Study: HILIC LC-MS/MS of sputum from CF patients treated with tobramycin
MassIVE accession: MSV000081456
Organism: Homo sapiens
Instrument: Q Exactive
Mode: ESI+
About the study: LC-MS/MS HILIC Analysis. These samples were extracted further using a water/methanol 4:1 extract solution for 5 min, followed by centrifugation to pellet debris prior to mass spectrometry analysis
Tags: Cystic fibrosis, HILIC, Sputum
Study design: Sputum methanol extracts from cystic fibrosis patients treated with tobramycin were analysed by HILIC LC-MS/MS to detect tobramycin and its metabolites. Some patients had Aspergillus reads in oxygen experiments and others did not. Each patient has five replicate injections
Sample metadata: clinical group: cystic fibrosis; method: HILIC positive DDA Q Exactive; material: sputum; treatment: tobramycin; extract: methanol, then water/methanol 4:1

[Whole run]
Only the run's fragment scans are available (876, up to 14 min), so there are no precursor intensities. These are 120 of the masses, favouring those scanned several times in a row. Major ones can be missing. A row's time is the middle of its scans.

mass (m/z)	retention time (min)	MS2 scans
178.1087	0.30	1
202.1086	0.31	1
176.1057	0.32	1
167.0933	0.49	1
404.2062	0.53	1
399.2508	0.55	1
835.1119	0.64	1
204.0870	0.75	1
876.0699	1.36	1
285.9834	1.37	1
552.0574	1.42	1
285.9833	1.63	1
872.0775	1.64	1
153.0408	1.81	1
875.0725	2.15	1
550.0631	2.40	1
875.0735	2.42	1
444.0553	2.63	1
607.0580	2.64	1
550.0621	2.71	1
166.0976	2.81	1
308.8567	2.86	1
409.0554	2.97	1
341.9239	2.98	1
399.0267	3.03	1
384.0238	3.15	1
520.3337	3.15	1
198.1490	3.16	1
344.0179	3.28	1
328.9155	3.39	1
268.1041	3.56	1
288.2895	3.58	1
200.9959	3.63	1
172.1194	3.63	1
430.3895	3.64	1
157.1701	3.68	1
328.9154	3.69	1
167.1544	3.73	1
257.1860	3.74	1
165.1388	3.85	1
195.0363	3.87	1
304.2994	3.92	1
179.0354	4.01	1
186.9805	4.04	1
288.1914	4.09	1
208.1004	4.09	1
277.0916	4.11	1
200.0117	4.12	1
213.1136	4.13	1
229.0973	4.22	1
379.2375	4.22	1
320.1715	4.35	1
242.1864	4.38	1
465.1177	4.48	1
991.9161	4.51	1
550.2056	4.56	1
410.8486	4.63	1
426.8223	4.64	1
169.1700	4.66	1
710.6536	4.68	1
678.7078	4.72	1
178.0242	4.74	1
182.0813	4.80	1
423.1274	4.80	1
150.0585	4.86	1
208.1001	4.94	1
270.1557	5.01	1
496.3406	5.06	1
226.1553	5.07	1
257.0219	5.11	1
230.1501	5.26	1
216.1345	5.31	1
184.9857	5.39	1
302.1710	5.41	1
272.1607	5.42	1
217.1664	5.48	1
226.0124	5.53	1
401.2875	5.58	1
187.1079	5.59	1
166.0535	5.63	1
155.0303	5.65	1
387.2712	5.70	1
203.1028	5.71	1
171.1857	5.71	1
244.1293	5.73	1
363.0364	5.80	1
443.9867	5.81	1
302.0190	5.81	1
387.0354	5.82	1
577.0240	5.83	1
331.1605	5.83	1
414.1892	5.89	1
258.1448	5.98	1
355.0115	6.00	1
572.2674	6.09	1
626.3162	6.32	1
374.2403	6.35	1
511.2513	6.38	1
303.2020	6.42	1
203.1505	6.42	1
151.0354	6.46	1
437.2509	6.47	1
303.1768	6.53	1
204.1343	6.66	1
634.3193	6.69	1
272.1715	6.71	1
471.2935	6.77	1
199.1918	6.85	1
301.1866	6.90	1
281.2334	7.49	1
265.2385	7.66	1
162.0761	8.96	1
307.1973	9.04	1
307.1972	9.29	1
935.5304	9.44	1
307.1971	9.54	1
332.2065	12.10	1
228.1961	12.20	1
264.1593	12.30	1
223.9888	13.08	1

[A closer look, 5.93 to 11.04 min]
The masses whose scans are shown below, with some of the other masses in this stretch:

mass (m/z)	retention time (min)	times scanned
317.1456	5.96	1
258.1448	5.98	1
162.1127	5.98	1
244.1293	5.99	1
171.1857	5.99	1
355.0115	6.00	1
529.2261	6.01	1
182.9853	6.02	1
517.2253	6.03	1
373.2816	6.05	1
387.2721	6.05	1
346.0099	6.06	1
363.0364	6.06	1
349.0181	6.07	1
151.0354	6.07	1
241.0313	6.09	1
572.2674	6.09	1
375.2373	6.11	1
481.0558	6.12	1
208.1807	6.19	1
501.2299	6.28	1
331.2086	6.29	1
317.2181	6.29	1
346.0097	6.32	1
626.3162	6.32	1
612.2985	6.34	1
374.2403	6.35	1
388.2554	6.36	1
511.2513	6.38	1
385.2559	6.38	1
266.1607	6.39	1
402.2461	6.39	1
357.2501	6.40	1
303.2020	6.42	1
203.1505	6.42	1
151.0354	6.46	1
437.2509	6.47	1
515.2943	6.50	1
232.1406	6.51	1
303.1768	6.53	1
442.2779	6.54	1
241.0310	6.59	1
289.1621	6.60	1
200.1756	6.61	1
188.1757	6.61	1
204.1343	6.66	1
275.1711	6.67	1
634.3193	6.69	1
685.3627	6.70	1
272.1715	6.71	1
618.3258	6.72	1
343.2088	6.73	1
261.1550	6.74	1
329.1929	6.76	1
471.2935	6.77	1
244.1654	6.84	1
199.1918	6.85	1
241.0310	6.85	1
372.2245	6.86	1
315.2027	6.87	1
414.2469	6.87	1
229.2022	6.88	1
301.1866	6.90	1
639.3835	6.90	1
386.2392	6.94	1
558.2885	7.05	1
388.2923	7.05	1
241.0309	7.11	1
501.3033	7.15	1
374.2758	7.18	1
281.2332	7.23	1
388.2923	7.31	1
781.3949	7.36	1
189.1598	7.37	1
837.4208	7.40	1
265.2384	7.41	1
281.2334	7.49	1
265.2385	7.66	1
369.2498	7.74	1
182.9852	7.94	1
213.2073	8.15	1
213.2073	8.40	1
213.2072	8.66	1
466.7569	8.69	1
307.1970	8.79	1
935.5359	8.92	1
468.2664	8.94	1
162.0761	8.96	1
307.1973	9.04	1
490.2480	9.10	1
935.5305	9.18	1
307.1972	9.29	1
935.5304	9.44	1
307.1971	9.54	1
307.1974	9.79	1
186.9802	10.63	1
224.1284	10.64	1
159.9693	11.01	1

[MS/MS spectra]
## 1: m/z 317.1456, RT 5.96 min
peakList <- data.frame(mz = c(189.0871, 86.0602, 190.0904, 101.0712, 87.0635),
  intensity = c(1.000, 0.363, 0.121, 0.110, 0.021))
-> Likely formula C12H20N4O6 ([M+H]+, ion C12H21N4O6+). Confidence 1.00.
Fragment ions: 86.0602 = C4H8NO+; 101.0712 = C4H9N2O+; 189.0871 = C7H13N2O4+
Structure candidates for C12H20N4O6 [M+H]+, most likely first: 16% CC(NC(=O)CN)C(=O)N1CC(O)CC1C(=O)NCC(=O)O (in silico); 84% none of these

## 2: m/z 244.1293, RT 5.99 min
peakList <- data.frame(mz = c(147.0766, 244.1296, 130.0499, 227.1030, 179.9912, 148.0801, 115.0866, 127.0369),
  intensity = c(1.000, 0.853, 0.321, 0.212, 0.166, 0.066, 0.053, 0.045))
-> Likely Pro-Gln, NC(=O)CCC(NC(=O)C1CCCN1)C(=O)O or a close isomer (C10H17N3O4, [M+H]+). Confidence 0.81.
Fragment ions: 115.0866 = C5H11N2O+; 130.0499 = C5H8NO3+; 147.0766 = C5H11N2O3+ (C5H7NO lost); 227.1030 = C10H15N2O4+ (NH3 lost); 244.1296 = precursor

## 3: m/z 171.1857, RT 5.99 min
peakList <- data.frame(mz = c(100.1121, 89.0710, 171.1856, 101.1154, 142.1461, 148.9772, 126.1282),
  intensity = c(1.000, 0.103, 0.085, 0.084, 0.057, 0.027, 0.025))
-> Likely formula C10H22N2 ([M+H]+, ion C10H23N2+). Confidence 0.88.
Fragment ions: 100.1121 = C6H14N+ (C4H9N lost); 171.1856 = precursor

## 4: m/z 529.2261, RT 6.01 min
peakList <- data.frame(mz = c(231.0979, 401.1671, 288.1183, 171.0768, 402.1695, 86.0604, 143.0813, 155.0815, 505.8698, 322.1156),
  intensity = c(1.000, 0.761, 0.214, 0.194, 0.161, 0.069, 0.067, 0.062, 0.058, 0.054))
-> Small ions: 171.0768 C7H11N2O3+, 155.0815 C7H11N2O2+, 143.0813 C6H11N2O2+, 86.0604 C4H8NO+.

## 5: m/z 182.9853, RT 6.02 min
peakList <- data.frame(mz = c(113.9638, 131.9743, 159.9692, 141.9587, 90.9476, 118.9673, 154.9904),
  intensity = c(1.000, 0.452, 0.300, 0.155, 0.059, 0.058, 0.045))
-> Reads as inorganic or metal-containing ion. Confidence 0.80.

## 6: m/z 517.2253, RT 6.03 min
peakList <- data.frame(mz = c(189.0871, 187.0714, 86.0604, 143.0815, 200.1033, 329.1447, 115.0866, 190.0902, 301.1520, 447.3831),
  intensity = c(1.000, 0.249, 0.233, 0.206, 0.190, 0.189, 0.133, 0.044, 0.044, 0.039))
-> Likely formula C20H32N6O10 ([M+H]+, ion C20H33N6O10+). Confidence 0.93.
Fragment ions: 86.0604 = C4H8NO+; 115.0866 = C5H11N2O+; 143.0815 = C6H11N2O2+; 187.0714 = C7H11N2O4+; 189.0871 = C7H13N2O4+; 200.1033 = C8H14N3O3+

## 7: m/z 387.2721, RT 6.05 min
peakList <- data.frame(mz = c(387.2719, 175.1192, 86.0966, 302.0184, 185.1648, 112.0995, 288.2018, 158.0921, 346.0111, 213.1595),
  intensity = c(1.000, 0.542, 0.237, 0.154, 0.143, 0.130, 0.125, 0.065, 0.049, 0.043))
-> Likely formula C17H34N6O4 ([M+H]+, ion C17H35N6O4+). Confidence 0.98.
Fragment ions: 86.0966 = C5H12N+; 158.0921 = C6H12N3O2+; 175.1192 = C6H15N4O2+; 185.1648 = C10H21N2O+; 213.1595 = C11H21N2O2+; 387.2719 = precursor
Structure candidates for C17H34N6O4 [M+H]+, most likely first: 15% VIR, CCC(C)C(NC(=O)C(N)C(C)C)C(=O)NC(CCCN=C(N)N)C(=O)O; 7% valylleucylarginine, CC(C)CC(NC(=O)C(N)C(C)C)C(=O)NC(CCCN=C(N)N)C(=O)O; 4% isoleucylvalylarginine, CCC(C)C(N)C(=O)NC(C(=O)NC(CCCN=C(N)N)C(=O)O)C(C)C; 74% none of these

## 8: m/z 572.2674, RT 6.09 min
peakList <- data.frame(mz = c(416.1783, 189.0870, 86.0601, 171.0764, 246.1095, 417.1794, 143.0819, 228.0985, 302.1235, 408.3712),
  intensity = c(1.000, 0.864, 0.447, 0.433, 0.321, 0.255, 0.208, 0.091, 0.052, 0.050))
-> Small ions: 171.0764 C7H11N2O3+, 143.0819 C6H11N2O2+, 86.0601 C4H8NO+.

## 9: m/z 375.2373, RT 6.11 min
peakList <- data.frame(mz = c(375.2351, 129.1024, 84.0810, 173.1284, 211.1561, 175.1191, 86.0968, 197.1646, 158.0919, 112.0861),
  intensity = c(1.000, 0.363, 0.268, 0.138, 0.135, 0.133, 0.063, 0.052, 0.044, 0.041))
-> Small ions: 173.1284 C8H17N2O2+, 158.0919 C6H12N3O2+, 129.1024 C6H13N2O+, 86.0968 C5H12N+, 84.0810 C5H10N+.

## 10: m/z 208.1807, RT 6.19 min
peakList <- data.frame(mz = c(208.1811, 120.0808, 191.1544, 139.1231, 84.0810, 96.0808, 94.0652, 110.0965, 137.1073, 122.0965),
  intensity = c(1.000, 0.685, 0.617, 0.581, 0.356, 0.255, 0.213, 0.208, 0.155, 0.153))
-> Tentative composition C12H22N3+. This ion alone may not settle the call. Confidence 0.57.
Fragment ions: 84.0810 = C5H10N+; 94.0652 = C6H8N+; 96.0808 = C6H10N+; 110.0965 = C7H12N+ (C5H10N2 lost); 120.0808 = C8H10N+ (C4H12N2 lost); 122.0965 = C8H12N+ (C4H10N2 lost); 137.1073 = C8H13N2+ (C4H9N lost); 139.1231 = C8H15N2+ (C4H7N lost); 191.1544 = C12H19N2+ (NH3 lost); 208.1811 = precursor

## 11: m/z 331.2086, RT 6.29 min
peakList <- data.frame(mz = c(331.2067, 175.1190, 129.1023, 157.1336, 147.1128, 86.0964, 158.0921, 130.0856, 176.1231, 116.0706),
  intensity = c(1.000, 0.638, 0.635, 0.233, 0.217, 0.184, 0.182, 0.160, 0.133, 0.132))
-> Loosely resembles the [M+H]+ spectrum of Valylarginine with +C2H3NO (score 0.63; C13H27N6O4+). Ranked ion formulas (unconfirmed): C13H27N6O4+, score 0.40. Small ions: 158.0921 C6H12N3O2+, 157.1336 C8H17N2O+, 147.1128 C6H15N2O2+, 129.1023 C6H13N2O+, 116.0706 C5H10NO2+, 86.0964 C5H12N+.

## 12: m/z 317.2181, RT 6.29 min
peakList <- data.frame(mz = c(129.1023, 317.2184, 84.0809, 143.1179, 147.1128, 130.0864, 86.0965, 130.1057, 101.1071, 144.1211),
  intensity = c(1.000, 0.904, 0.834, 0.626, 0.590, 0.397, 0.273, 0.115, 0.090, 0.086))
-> Tentatively glycylisoleucyllysine, CCC(C)C(NC(=O)CN)C(=O)NC(CCCCN)C(=O)O or a related isomer (C14H28N4O4, [M+H]+). Confidence 0.51.
Fragment ions: 84.0809 = C5H10N+; 86.0965 = C5H12N+; 101.1071 = C5H13N2+; 129.1023 = C6H13N2O+; 130.0864 = C6H12NO2+; 143.1179 = C7H15N2O+; 147.1128 = C6H15N2O2+; 317.2184 = precursor
Structure candidates for C14H28N4O4 [M+H]+, most likely first: 9% glycylisoleucyllysine, CCC(C)C(NC(=O)CN)C(=O)NC(CCCCN)C(=O)O; 4% glycylleucyllysine, CC(C)CC(NC(=O)CN)C(=O)NC(CCCCN)C(=O)O; 87% none of these

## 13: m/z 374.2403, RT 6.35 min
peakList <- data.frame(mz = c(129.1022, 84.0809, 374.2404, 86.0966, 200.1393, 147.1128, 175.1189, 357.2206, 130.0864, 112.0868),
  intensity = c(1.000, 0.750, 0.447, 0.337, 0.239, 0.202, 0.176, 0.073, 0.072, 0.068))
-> Tentatively asparagylleucyllysine, CC(C)CC(NC(=O)C(N)CC(N)=O)C(=O)NC(CCCCN)C(=O)O or a related isomer (C16H31N5O5, [M+H]+). Confidence 0.51. Likely class: Polypeptides.
Fragment ions: 84.0809 = C5H10N+; 86.0966 = C5H12N+; 112.0868 = C5H10N3+; 129.1022 = C6H13N2O+; 130.0864 = C6H12NO2+; 147.1128 = C6H15N2O2+; 175.1189 = C6H15N4O2+; 200.1393 = C9H18N3O2+; 374.2404 = precursor
Structure candidates for C16H31N5O5 [M+H]+, most likely first: 20% asparagylleucyllysine, CC(C)CC(NC(=O)C(N)CC(N)=O)C(=O)NC(CCCCN)C(=O)O; 7% asparagylisoleucyllysine, CCC(C)C(NC(=O)C(N)CC(N)=O)C(=O)NC(CCCCN)C(=O)O; 73% none of these

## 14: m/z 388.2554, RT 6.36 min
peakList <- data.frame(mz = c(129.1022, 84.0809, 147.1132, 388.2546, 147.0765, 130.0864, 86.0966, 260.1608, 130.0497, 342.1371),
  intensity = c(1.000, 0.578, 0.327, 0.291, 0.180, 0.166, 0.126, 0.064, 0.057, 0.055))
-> Likely formula C17H33N5O5 ([M+H]+, ion C17H34N5O5+). Confidence 0.96.
Fragment ions: 84.0809 = C5H10N+; 86.0966 = C5H12N+; 129.1022 = C6H13N2O+; 130.0497 = C5H8NO3+; 130.0864 = C6H12NO2+; 147.0765 = C5H11N2O3+; 147.1132 = C6H15N2O2+; 260.1608 = C11H22N3O4+; 388.2546 = precursor
Structure candidates for C17H33N5O5 [M+H]+, most likely first: 14% Lys-Leu-Gln, CC(C)CC(NC(=O)C(N)CCCCN)C(=O)NC(CCC(N)=O)C(=O)O; 4% Lys-Ile-Gln, CCC(C)C(NC(=O)C(N)CCCCN)C(=O)NC(CCC(N)=O)C(=O)O; 82% none of these

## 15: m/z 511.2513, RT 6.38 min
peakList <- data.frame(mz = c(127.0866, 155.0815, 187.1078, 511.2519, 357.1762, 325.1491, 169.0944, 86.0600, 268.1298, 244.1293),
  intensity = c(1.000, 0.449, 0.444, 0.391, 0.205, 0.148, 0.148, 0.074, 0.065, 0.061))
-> Tentatively CC(NC(=O)C1CCCN1C(=O)CNC(=O)C1CC(O)CN1C(=O)C1CCCN1C(=O)CN)C(=O)O or a related isomer (C22H34N6O8, [M+H]+). Confidence 0.61. Likely class: Polypeptides.
Fragment ions: 86.0600 = C4H8NO+; 127.0866 = C6H11N2O+; 155.0815 = C7H11N2O2+; 187.1078 = C8H15N2O3+; 244.1293 = C10H18N3O4+; 268.1298 = C12H18N3O4+; 357.1762 = C15H25N4O6+; 511.2519 = precursor

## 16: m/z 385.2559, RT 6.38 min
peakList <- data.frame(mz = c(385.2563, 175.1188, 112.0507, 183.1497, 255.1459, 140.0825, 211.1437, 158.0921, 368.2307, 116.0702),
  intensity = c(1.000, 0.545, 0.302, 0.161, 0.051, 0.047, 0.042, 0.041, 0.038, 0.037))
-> Likely formula C17H32N6O4 ([M+H]+, ion C17H33N6O4+). Confidence 0.99. Likely class: Polypeptides.
Fragment ions: 112.0507 = C4H6N3O+; 116.0702 = C5H10NO2+; 140.0825 = C6H10N3O+; 158.0921 = C6H12N3O2+; 175.1188 = C6H15N4O2+; 183.1497 = C10H19N2O+; 211.1437 = C11H19N2O2+; 255.1459 = C11H19N4O3+; 368.2307 = C17H30N5O4+ (NH3 lost); 385.2563 = precursor
Structure candidates for C17H32N6O4 [M+H]+, most likely first: 7% leucylprolylarginine, CC(C)CC(N)C(=O)N1CCCC1C(=O)NC(CCCN=C(N)N)C(=O)O; 4% Ile-Pro-Arg, CCC(C)C(N)C(=O)N1CCCC1C(=O)NC(CCCN=C(N)N)C(=O)O; 3% prolylisoleucylarginine, CCC(C)C(NC(=O)C1CCCN1)C(=O)NC(CCCN=C(N)N)C(=O)O; 86% none of these

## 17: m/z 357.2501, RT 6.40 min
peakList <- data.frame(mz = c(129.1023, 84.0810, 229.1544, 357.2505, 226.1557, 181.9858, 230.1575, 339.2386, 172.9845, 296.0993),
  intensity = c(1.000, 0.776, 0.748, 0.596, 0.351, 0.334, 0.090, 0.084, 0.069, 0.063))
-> Likely formula C17H32N4O4 ([M+H]+, ion C17H33N4O4+). Confidence 0.99.
Fragment ions: 84.0810 = C5H10N+; 129.1023 = C6H13N2O+; 226.1557 = C11H20N3O2+; 229.1544 = C11H21N2O3+; 339.2386 = C17H31N4O3+ (H2O lost); 357.2505 = precursor
Structure candidates for C17H32N4O4 [M+H]+, most likely first: 7% Lys-Pro-Ile, CCC(C)C(NC(=O)C1CCCN1C(=O)C(N)CCCCN)C(=O)O; 4% Lys-Pro-Leu, CC(C)CC(NC(=O)C1CCCN1C(=O)C(N)CCCCN)C(=O)O; 89% none of these

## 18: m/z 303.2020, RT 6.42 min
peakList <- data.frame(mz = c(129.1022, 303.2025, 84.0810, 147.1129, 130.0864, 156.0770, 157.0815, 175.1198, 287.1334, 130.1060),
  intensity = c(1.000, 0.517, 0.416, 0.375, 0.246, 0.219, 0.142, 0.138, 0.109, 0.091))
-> Likely formula C13H26N4O4 ([M+H]+, ion C13H27N4O4+). Confidence 0.93. Likely class: Polypeptides.
Fragment ions: 84.0810 = C5H10N+; 129.1022 = C6H13N2O+; 130.0864 = C6H12NO2+; 147.1129 = C6H15N2O2+; 156.0770 = C6H10N3O2+; 175.1198 = C6H15N4O2+; 303.2025 = precursor
Structure candidates for C13H26N4O4 [M+H]+, most likely first: 48% glycylvalyllysine, CC(C)C(NC(=O)CN)C(=O)NC(CCCCN)C(=O)O; 52% none of these

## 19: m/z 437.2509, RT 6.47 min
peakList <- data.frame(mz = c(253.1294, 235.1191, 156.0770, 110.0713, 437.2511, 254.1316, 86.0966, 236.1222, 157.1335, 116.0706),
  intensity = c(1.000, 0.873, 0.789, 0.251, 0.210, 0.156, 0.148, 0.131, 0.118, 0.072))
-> Likely formula C20H32N6O5 ([M+H]+, ion C20H33N6O5+). Confidence 0.96.
Fragment ions: 86.0966 = C5H12N+; 110.0713 = C5H8N3+; 116.0706 = C5H10NO2+; 156.0770 = C6H10N3O2+; 157.1335 = C8H17N2O+; 235.1191 = C11H15N4O2+; 253.1294 = C11H17N4O3+; 437.2511 = precursor
Structure candidates for C20H32N6O5 [M+H]+, most likely first: 8% CCC(C)C(NC(=O)C(C)N)C(=O)N1CCCC1C(=O)NC(Cc1cnc[nH]1)C(=O)O (in silico); 7% CC(C)CC(NC(=O)C(C)N)C(=O)N1CCCC1C(=O)NC(Cc1cnc[nH]1)C(=O)O (in silico); 85% none of these

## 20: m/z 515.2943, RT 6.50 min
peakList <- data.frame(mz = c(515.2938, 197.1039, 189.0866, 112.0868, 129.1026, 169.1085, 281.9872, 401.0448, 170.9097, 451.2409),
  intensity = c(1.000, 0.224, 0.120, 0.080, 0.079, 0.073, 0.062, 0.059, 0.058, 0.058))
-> Small ions: 169.1085 C7H13N4O+, 129.1026 C6H13N2O+, 112.0868 C5H10N3+.

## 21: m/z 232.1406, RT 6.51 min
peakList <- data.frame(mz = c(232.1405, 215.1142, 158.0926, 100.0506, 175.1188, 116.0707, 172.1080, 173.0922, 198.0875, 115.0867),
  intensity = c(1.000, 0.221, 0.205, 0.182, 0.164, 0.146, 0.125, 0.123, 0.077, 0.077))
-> Likely formula C8H17N5O3 ([M+H]+, ion C8H18N5O3+). Confidence 0.99. Likely class: Carboxylic acids and derivatives.
Fragment ions: 100.0506 = C3H6N3O+; 115.0867 = C5H11N2O+; 116.0707 = C5H10NO2+; 158.0926 = C6H12N3O2+ (C2H6N2O lost); 172.1080 = C7H14N3O2+ (CH4N2O lost); 173.0922 = C7H13N2O3+ (CH5N3 lost); 175.1188 = C6H15N4O2+ (C2H3NO lost); 215.1142 = C8H15N4O3+ (NH3 lost); 232.1405 = precursor
Structure candidates for C8H17N5O3 [M+H]+, most likely first: 44% Gly-Arg, N=C(N)NCCCC(NC(=O)CN)C(=O)O; 5% Arginylglycine, N=C(N)NCCCC(N)C(=O)NCC(=O)O; 51% none of these

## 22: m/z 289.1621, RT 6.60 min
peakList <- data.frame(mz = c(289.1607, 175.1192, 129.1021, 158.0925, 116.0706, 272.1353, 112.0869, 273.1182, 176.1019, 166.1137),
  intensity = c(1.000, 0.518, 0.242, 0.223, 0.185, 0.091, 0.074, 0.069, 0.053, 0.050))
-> Likely formula C10H20N6O4 ([M+H]+, ion C10H21N6O4+). Confidence 0.75.
Fragment ions: 112.0869 = C5H10N3+; 116.0706 = C5H10NO2+; 129.1021 = C6H13N2O+; 158.0925 = C6H12N3O2+; 175.1192 = C6H15N4O2+; 272.1353 = C10H18N5O4+ (NH3 lost); 289.1607 = precursor
Structure candidates for C10H20N6O4 [M+H]+, most likely first: 13% Gly-Gly-Arg, NCC(=O)NCC(=O)NC(CCCN=C(N)N)C(=O)O; 87% none of these

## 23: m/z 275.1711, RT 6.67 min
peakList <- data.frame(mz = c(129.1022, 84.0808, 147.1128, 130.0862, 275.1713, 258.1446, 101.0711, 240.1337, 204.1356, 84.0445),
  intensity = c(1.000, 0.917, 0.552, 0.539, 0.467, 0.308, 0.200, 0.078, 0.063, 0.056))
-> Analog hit: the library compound | NC(CCCCNC(=O)CCC(N)C(=O)O)C(=O)O | [M+H]+ | delta -0.9840 | +HN -O. Formula C11H22N4O4, [M+H]+. The formula is firmer than the structure.
Fragment ions: 84.0445 = C4H6NO+; 84.0808 = C5H10N+; 101.0711 = C4H9N2O+; 129.1022 = C6H13N2O+; 130.0862 = C6H12NO2+; 147.1128 = C6H15N2O2+; 258.1446 = C11H20N3O4+ (NH3 lost); 275.1713 = precursor

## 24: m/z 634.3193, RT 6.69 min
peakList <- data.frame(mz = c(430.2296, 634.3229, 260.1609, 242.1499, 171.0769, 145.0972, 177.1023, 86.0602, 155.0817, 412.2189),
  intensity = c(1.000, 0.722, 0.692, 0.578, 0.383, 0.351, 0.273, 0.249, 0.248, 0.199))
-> Likely formula C29H43N7O9 ([M+H]+, ion C29H44N7O9+). Confidence 0.92. Likely class: Carboxylic acids and derivatives.
Fragment ions: 86.0602 = C4H8NO+; 145.0972 = C6H13N2O2+; 155.0817 = C7H11N2O2+; 171.0769 = C7H11N2O3+; 177.1023 = C10H13N2O+; 242.1499 = C11H20N3O3+; 412.2189 = C18H30N5O6+; 430.2296 = C18H32N5O7+; 634.3229 = precursor

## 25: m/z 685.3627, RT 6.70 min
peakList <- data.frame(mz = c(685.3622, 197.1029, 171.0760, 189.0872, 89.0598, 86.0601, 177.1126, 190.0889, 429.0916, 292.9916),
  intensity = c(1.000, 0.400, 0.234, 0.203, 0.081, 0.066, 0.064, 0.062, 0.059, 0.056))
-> Small ions: 171.0760 C7H11N2O3+, 89.0598 C4H9O2+, 86.0601 C4H8NO+.

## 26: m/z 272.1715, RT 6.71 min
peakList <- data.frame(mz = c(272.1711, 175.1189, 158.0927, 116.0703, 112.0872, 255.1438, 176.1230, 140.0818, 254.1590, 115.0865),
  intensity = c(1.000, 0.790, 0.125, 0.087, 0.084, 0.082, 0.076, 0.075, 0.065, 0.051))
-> Likely formula C11H21N5O3 ([M+H]+, ion C11H22N5O3+). Confidence 0.96.
Fragment ions: 112.0872 = C5H10N3+; 115.0865 = C5H11N2O+; 116.0703 = C5H10NO2+; 140.0818 = C6H10N3O+; 158.0927 = C6H12N3O2+; 175.1189 = C6H15N4O2+ (C5H7NO lost); 272.1711 = precursor
Structure candidates for C11H21N5O3 [M+H]+, most likely first: 45% NC(N)=NCCCC(N)C(=O)N1CCCC1C(=O)O; 55% none of these

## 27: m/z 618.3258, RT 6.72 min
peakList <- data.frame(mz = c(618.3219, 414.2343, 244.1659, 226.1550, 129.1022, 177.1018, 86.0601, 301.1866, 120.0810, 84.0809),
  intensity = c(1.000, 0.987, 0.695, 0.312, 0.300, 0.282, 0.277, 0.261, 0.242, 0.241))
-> Likely NCCCCC(NC(=O)C1CCCN1C(=O)CNC(=O)C1CC(O)CN1C(=O)C(Cc1ccccc1)NC(=O)CN)C(=O)O or a close isomer (C29H43N7O8, [M+H]+). Confidence 0.73. Likely class: Carboxylic acids and derivatives.
Fragment ions: 84.0809 = C5H10N+; 86.0601 = C4H8NO+; 120.0810 = C8H10N+; 129.1022 = C6H13N2O+; 177.1018 = C10H13N2O+; 226.1550 = C11H20N3O2+; 244.1659 = C11H22N3O3+; 301.1866 = C13H25N4O4+; 414.2343 = C18H32N5O6+; 618.3219 = precursor

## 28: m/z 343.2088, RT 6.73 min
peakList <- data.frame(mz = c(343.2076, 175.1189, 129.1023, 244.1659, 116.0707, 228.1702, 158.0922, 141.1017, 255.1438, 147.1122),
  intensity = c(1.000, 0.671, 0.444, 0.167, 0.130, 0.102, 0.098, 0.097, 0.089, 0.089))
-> Tentative composition C14H27N6O4+. Confidence 0.51.
Fragment ions: 116.0707 = C5H10NO2+; 129.1023 = C6H13N2O+; 141.1017 = C7H13N2O+; 147.1122 = C6H15N2O2+; 158.0922 = C6H12N3O2+; 175.1189 = C6H15N4O2+; 228.1702 = C11H22N3O2+; 244.1659 = C11H22N3O3+ (C3H5N3O lost); 343.2076 = precursor
Structure candidates for C14H26N6O4 [M+H]+, most likely first: 11% Pro-Ala-Arg, CC(NC(=O)C1CCCN1)C(=O)NC(CCCN=C(N)N)C(=O)O; 6% alanylprolylarginine, CC(N)C(=O)N1CCCC1C(=O)NC(CCCN=C(N)N)C(=O)O; 83% none of these

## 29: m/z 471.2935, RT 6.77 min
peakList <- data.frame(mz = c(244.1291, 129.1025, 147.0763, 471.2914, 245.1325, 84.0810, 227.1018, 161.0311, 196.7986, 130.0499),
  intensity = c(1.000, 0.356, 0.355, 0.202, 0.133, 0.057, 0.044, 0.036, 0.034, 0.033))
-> Likely formula C21H38N6O6 ([M+H]+, ion C21H39N6O6+). Confidence 0.94.
Fragment ions: 84.0810 = C5H10N+; 129.1025 = C6H13N2O+; 147.0763 = C5H11N2O3+; 244.1291 = C10H18N3O4+; 471.2914 = precursor
Structure candidates for C21H38N6O6 [M+H]+, most likely first: 20% CC(C)C(NC(=O)C(N)CCCCN)C(=O)N1CCCC1C(=O)NC(CCC(N)=O)C(=O)O (in silico); 80% none of these

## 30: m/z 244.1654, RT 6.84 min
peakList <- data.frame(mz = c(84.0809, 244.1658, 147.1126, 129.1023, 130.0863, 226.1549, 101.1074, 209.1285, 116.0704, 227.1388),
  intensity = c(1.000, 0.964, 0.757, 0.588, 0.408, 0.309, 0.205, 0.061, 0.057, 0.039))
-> Composition C11H22N3O3+; not identified further. Confidence 1.00.
Fragment ions: 84.0809 = C5H10N+; 101.1074 = C5H13N2+; 116.0704 = C5H10NO2+; 129.1023 = C6H13N2O+; 130.0863 = C6H12NO2+; 147.1126 = C6H15N2O2+ (C5H7NO lost); 209.1285 = C11H17N2O2+ (H2O + NH3 lost); 226.1549 = C11H20N3O2+ (H2O lost); 244.1658 = precursor

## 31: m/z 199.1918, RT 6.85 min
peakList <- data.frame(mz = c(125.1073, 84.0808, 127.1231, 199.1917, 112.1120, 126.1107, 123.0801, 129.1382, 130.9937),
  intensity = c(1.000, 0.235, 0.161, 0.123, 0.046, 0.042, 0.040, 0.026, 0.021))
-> Tentatively 3-[4-(3-aminopropylamino)butylamino]propanenitrile, N#CCCNCCCCNCCCN (C10H22N4, [M+H]+). Confidence 0.61.
Fragment ions: 84.0808 = C5H10N+; 112.1120 = C7H14N+ (C3H9N3 lost); 125.1073 = C7H13N2+ (C3H10N2 lost); 127.1231 = C7H15N2+ (C3H8N2 lost); 199.1917 = precursor
Structure candidates for C10H22N4 [M+H]+, most likely first: 61% 3-[4-(3-aminopropylamino)butylamino]propanenitrile, N#CCCNCCCCNCCCN; 39% none of these

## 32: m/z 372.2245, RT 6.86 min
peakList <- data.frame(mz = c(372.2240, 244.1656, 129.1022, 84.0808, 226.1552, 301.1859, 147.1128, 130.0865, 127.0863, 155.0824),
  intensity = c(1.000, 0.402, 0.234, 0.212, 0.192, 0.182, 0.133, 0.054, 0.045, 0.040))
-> Likely formula C16H29N5O5 ([M+H]+, ion C16H30N5O5+). Confidence 0.99.
Fragment ions: 84.0808 = C5H10N+; 127.0863 = C6H11N2O+; 129.1022 = C6H13N2O+; 130.0865 = C6H12NO2+; 147.1128 = C6H15N2O2+; 155.0824 = C7H11N2O2+; 226.1552 = C11H20N3O2+; 244.1656 = C11H22N3O3+; 372.2240 = precursor
Structure candidates for C16H29N5O5 [M+H]+, most likely first: 24% CC(N)C(=O)NCC(=O)N1CCCC1C(=O)NC(CCCCN)C(=O)O (in silico); 76% none of these

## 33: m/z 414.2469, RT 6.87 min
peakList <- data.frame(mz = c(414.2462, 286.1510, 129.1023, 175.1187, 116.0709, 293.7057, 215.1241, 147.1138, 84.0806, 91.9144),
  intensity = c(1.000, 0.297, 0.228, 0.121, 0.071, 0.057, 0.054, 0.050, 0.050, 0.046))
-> Small ions: 129.1023 C6H13N2O+, 116.0709 C5H10NO2+, 84.0806 C5H10N+.

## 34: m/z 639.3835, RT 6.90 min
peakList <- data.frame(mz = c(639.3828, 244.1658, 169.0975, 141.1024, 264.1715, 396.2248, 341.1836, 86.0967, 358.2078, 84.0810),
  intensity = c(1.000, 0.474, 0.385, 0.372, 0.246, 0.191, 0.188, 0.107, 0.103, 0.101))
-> Tentatively CC(C)CC(NC(=O)C1CCCN1C(=O)C(C)N)C(=O)NC(CC(N)=O)C(=O)N1CCCC1C(=O)NC(CCCCN)C(=O)O or a related isomer (C29H50N8O8, [M+H]+). Confidence 0.52.
Fragment ions: 84.0810 = C5H10N+; 86.0967 = C5H12N+; 141.1024 = C7H13N2O+; 169.0975 = C8H13N2O2+; 244.1658 = C11H22N3O3+; 264.1715 = C14H22N3O2+; 358.2078 = C15H28N5O5+; 396.2248 = C18H30N5O5+; 639.3828 = precursor
Structure candidates for C29H50N8O8 [M+H]+, most likely first: 35% CC(C)CC(NC(=O)C1CCCN1C(=O)C(C)N)C(=O)NC(CC(N)=O)C(=O)N1CCCC1C(=O)NC(CCCCN)C(=O)O; 65% none of these

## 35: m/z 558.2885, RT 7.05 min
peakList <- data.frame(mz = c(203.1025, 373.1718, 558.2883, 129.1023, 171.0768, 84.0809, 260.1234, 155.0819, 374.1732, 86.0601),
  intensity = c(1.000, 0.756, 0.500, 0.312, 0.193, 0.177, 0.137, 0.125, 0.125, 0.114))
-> Tentative composition C23H40N7O9+. This spectrum alone may not be enough to confirm it. Confidence 0.66.
Fragment ions: 84.0809 = C5H10N+; 86.0601 = C4H8NO+; 129.1023 = C6H13N2O+; 155.0819 = C7H11N2O2+; 171.0768 = C7H11N2O3+; 203.1025 = C8H15N2O4+; 260.1234 = C10H18N3O5+; 373.1718 = C15H25N4O7+; 558.2883 = precursor

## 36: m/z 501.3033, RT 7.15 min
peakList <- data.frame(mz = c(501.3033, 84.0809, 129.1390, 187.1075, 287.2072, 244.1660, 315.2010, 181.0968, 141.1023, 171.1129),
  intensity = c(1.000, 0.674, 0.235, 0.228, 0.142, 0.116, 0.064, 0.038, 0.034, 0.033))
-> Likely formula C22H40N6O7 ([M+H]+, ion C22H41N6O7+). Confidence 0.78. Likely class: Polypeptides.
Fragment ions: 84.0809 = C5H10N+; 129.1390 = C7H17N2+; 141.1023 = C7H13N2O+; 171.1129 = C8H15N2O2+; 181.0968 = C9H13N2O2+; 187.1075 = C8H15N2O3+; 244.1660 = C11H22N3O3+; 287.2072 = C13H27N4O3+; 501.3033 = precursor
Structure candidates for C22H40N6O7 [M+H]+, most likely first: 14% CC(NC(=O)C1CCCN1C(=O)C(C)NC(=O)C(CO)NC(=O)C(N)CCCCN(C)C)C(=O)O (in silico); 86% none of these

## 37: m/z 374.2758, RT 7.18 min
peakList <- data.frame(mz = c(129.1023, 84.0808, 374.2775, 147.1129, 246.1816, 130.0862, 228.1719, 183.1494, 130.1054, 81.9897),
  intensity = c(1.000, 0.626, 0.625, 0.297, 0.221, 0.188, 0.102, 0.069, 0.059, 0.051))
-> Tentatively lysylvalyllysine, CC(C)C(NC(=O)C(N)CCCCN)C(=O)NC(CCCCN)C(=O)O or a related isomer (C17H35N5O4, [M+H]+). Confidence 0.62. Likely class: Polypeptides.
Fragment ions: 84.0808 = C5H10N+; 129.1023 = C6H13N2O+; 130.0862 = C6H12NO2+; 147.1129 = C6H15N2O2+; 183.1494 = C10H19N2O+; 246.1816 = C11H24N3O3+; 374.2775 = precursor

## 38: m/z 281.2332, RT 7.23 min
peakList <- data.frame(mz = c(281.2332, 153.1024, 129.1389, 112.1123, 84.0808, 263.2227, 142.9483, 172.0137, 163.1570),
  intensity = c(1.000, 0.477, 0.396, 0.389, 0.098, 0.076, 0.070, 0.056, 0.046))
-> Ranked ion formulas (unconfirmed): C15H29N4O+, score 0.75. Top candidate: [M+H]+ of C15H28N4O. Assuming C15H29N4O+: assigned ions: 263.2227 C15H27N4+, 153.1024 C8H13N2O+, 129.1389 C7H17N2+, 112.1123 C7H14N+, 84.0808 C5H10N+. Neutral losses: H2O to 263.2227.

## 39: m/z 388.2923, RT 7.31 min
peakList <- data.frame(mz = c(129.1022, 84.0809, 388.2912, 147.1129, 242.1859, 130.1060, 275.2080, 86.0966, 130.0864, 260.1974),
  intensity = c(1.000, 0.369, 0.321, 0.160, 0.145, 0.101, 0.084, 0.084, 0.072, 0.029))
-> Likely formula C18H37N5O4 ([M+H]+, ion C18H38N5O4+). Confidence 0.96.
Fragment ions: 84.0809 = C5H10N+; 86.0966 = C5H12N+; 129.1022 = C6H13N2O+; 130.0864 = C6H12NO2+; 147.1129 = C6H15N2O2+; 242.1859 = C12H24N3O2+; 275.2080 = C12H27N4O3+; 388.2912 = precursor
Structure candidates for C18H37N5O4 [M+H]+, most likely first: 13% lysylleucyllysine, CC(C)CC(NC(=O)C(N)CCCCN)C(=O)NC(CCCCN)C(=O)O; 4% leucyllysyllysine, CC(C)CC(N)C(=O)NC(CCCCN)C(=O)NC(CCCCN)C(=O)O; 4% lysylisoleucyllysine, CCC(C)C(NC(=O)C(N)CCCCN)C(=O)NC(CCCCN)C(=O)O; 79% none of these

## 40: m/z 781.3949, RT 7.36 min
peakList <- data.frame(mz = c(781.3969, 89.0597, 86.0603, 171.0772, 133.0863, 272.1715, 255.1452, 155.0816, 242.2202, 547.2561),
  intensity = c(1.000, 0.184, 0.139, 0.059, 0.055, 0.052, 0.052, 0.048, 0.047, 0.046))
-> Small ions: 155.0816 C7H11N2O2+, 133.0863 C6H13O3+, 89.0597 C4H9O2+, 86.0603 C4H8NO+.

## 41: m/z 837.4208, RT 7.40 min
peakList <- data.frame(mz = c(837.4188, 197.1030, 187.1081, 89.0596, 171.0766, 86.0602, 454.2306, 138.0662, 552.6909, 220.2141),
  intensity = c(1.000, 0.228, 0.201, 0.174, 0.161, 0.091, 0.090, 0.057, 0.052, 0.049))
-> Small ions: 171.0766 C7H11N2O3+, 138.0662 C6H8N3O+, 89.0596 C4H9O2+, 86.0602 C4H8NO+.

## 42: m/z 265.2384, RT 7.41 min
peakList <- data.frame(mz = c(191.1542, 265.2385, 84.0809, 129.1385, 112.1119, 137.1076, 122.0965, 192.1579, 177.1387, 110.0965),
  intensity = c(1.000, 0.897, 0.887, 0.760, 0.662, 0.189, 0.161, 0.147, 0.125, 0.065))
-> Likely formula C15H28N4 ([M+H]+, ion C15H29N4+). Confidence 0.74.
Fragment ions: 84.0809 = C5H10N+; 110.0965 = C7H12N+; 112.1119 = C7H14N+; 122.0965 = C8H12N+; 129.1385 = C7H17N2+; 137.1076 = C8H13N2+; 177.1387 = C11H17N2+ (C4H12N2 lost); 191.1542 = C12H19N2+ (C3H10N2 lost); 265.2385 = precursor
Structure candidates for C15H28N4 [M+H]+, most likely first: 17% NCCCNCCCCNCCCc1cccnc1 (in silico); 83% none of these

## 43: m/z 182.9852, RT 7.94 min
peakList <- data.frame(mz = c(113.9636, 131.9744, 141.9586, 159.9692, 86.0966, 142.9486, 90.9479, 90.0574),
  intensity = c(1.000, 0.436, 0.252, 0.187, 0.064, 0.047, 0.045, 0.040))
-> Reads as inorganic or metal-containing ion. Confidence 0.80.

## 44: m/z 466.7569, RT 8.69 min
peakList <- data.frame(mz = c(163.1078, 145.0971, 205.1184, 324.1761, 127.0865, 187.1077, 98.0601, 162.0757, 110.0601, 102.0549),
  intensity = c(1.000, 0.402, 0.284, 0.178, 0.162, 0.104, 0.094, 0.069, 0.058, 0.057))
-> Small ions: 163.1078 C6H15N2O3+, 145.0971 C6H13N2O2+, 127.0865 C6H11N2O+, 110.0601 C6H8NO+, 102.0549 C4H8NO2+, 98.0601 C5H8NO+.

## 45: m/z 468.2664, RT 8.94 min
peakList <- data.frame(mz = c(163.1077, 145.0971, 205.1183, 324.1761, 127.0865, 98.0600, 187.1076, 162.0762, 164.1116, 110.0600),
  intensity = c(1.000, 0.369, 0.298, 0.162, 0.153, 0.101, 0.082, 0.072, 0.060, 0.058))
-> Likely Tobramycin, NCC1OC(OC2C(N)CC(N)C(OC3OC(CO)C(O)C(N)C3O)C2O)C(N)CC1O (C18H37N5O9, [M+H]+). Confidence 0.89.
Fragment ions: 98.0600 = C5H8NO+; 110.0600 = C6H8NO+; 127.0865 = C6H11N2O+; 145.0971 = C6H13N2O2+ from *C1OC(CN)C(O)CC1N; 162.0762 = C6H12NO4+ from *C1OC(CO)C(O)C(N)C1O; 163.1077 = C6H15N2O3+ from *OC1OC(CN)C(O)CC1N; 187.1076 = C8H15N2O3+; 205.1183 = C8H17N2O4+; 324.1761 = C12H26N3O7+ from *OC1C(N)CC(N)C(OC2OC(CO)C(O)C(N)C2O)C1O
Structure candidates for C18H37N5O9 [M+H]+, most likely first: 89% Tobramycin, NCC1OC(OC2C(N)CC(N)C(OC3OC(CO)C(O)C(N)C3O)C2O)C(N)CC1O; 11% none of these

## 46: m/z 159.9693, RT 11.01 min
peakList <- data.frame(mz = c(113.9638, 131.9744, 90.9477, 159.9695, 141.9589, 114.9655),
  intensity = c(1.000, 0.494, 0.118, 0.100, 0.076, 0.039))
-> Reads as inorganic or metal-containing ion. Confidence 0.80.

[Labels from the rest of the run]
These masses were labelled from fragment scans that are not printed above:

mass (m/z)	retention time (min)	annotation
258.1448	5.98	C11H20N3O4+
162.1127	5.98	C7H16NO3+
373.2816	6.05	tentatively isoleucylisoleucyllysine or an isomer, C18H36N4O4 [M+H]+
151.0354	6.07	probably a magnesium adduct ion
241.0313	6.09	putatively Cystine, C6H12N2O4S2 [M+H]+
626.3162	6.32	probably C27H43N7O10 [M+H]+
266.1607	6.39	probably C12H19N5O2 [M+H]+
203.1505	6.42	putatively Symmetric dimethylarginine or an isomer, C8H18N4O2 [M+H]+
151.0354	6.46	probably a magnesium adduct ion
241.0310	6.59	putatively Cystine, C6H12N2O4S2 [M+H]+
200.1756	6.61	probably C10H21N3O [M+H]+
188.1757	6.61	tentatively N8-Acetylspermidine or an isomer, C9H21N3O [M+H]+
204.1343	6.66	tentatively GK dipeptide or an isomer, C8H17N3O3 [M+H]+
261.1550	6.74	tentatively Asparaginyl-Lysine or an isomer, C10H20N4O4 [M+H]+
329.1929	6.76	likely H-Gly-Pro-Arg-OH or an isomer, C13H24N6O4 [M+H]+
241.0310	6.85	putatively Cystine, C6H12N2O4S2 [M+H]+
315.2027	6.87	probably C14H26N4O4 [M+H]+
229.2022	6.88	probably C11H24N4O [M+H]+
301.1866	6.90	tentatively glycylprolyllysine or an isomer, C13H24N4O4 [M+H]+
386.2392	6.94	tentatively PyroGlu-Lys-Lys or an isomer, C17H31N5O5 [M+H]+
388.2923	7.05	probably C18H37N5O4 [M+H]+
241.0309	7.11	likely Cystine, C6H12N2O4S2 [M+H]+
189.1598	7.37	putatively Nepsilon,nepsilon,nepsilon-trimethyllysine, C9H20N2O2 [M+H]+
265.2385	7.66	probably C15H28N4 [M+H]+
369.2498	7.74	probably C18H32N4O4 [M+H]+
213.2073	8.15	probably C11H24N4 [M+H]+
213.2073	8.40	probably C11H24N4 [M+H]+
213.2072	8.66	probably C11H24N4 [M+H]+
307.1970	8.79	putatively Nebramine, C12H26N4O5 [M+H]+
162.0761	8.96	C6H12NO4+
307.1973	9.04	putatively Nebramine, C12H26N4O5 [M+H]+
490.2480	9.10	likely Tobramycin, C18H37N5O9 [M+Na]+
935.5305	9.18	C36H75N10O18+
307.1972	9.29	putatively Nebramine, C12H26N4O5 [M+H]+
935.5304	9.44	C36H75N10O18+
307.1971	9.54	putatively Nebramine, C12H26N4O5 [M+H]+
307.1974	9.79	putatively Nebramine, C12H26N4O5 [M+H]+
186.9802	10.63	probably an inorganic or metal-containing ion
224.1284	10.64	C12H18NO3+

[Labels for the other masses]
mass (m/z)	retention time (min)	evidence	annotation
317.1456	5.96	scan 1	probably C12H20N4O6 [M+H]+
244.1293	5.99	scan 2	likely Pro-Gln or an isomer, C10H17N3O4 [M+H]+
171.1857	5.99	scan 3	probably C10H22N2 [M+H]+
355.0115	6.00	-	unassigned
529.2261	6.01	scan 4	unassigned
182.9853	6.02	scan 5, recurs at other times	probably an inorganic or metal-containing ion (perhaps background, or a peak's tail)
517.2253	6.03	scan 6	probably C20H32N6O10 [M+H]+
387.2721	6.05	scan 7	probably C17H34N6O4 [M+H]+
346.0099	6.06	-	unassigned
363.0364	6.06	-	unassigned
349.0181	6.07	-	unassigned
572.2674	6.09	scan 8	unassigned
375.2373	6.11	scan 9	unassigned
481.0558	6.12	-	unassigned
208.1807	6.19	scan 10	tentatively C12H22N3+
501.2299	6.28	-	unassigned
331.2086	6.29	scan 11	unassigned
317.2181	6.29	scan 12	tentatively glycylisoleucyllysine or an isomer, C14H28N4O4 [M+H]+
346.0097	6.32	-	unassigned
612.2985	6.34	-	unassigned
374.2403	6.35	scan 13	tentatively asparagylleucyllysine or an isomer, C16H31N5O5 [M+H]+
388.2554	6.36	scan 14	probably C17H33N5O5 [M+H]+
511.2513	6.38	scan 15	tentatively CC(NC(=O)C1CCCN1C(=O)CNC(=O)C1CC(O)CN1C(=O)C1CCCN1C(=O)CN)C(=O)O or an isomer, C22H34N6O8 [M+H]+
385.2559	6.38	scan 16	probably C17H32N6O4 [M+H]+
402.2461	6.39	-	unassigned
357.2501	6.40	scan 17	probably C17H32N4O4 [M+H]+
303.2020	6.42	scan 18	probably C13H26N4O4 [M+H]+
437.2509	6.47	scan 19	probably C20H32N6O5 [M+H]+
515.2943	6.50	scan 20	unassigned
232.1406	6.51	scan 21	probably C8H17N5O3 [M+H]+
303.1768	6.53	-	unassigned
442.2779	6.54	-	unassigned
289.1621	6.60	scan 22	probably C10H20N6O4 [M+H]+
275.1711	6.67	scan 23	probably C11H22N4O4 [M+H]+
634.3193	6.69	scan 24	probably C29H43N7O9 [M+H]+
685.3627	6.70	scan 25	unassigned
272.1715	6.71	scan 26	probably C11H21N5O3 [M+H]+
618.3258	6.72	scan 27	likely NCCCCC(NC(=O)C1CCCN1C(=O)CNC(=O)C1CC(O)CN1C(=O)C(Cc1ccccc1)NC(=O)CN)C(=O)O or an isomer, C29H43N7O8 [M+H]+
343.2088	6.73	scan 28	tentatively C14H27N6O4+
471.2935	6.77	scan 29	probably C21H38N6O6 [M+H]+
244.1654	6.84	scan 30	C11H22N3O3+
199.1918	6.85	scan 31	tentatively 3-[4-(3-aminopropylamino)butylamino]propanenitrile, C10H22N4 [M+H]+
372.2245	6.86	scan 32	probably C16H29N5O5 [M+H]+
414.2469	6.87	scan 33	unassigned
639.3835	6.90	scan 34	tentatively CC(C)CC(NC(=O)C1CCCN1C(=O)C(C)N)C(=O)NC(CC(N)=O)C(=O)N1CCCC1C(=O)NC(CCCCN)C(=O)O or an isomer, C29H50N8O8 [M+H]+
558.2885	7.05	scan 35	tentatively C23H40N7O9+
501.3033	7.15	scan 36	probably C22H40N6O7 [M+H]+
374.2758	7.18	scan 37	tentatively lysylvalyllysine or an isomer, C17H35N5O4 [M+H]+
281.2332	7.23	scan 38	unassigned
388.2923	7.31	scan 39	probably C18H37N5O4 [M+H]+
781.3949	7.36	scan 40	unassigned
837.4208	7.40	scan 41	unassigned
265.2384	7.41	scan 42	probably C15H28N4 [M+H]+
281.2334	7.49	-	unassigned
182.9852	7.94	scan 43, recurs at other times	probably an inorganic or metal-containing ion (perhaps background, or a peak's tail)
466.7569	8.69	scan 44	unassigned
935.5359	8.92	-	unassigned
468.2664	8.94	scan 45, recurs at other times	likely Tobramycin, C18H37N5O9 [M+H]+ (perhaps background, or a peak's tail)
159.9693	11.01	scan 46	probably an inorganic or metal-containing ion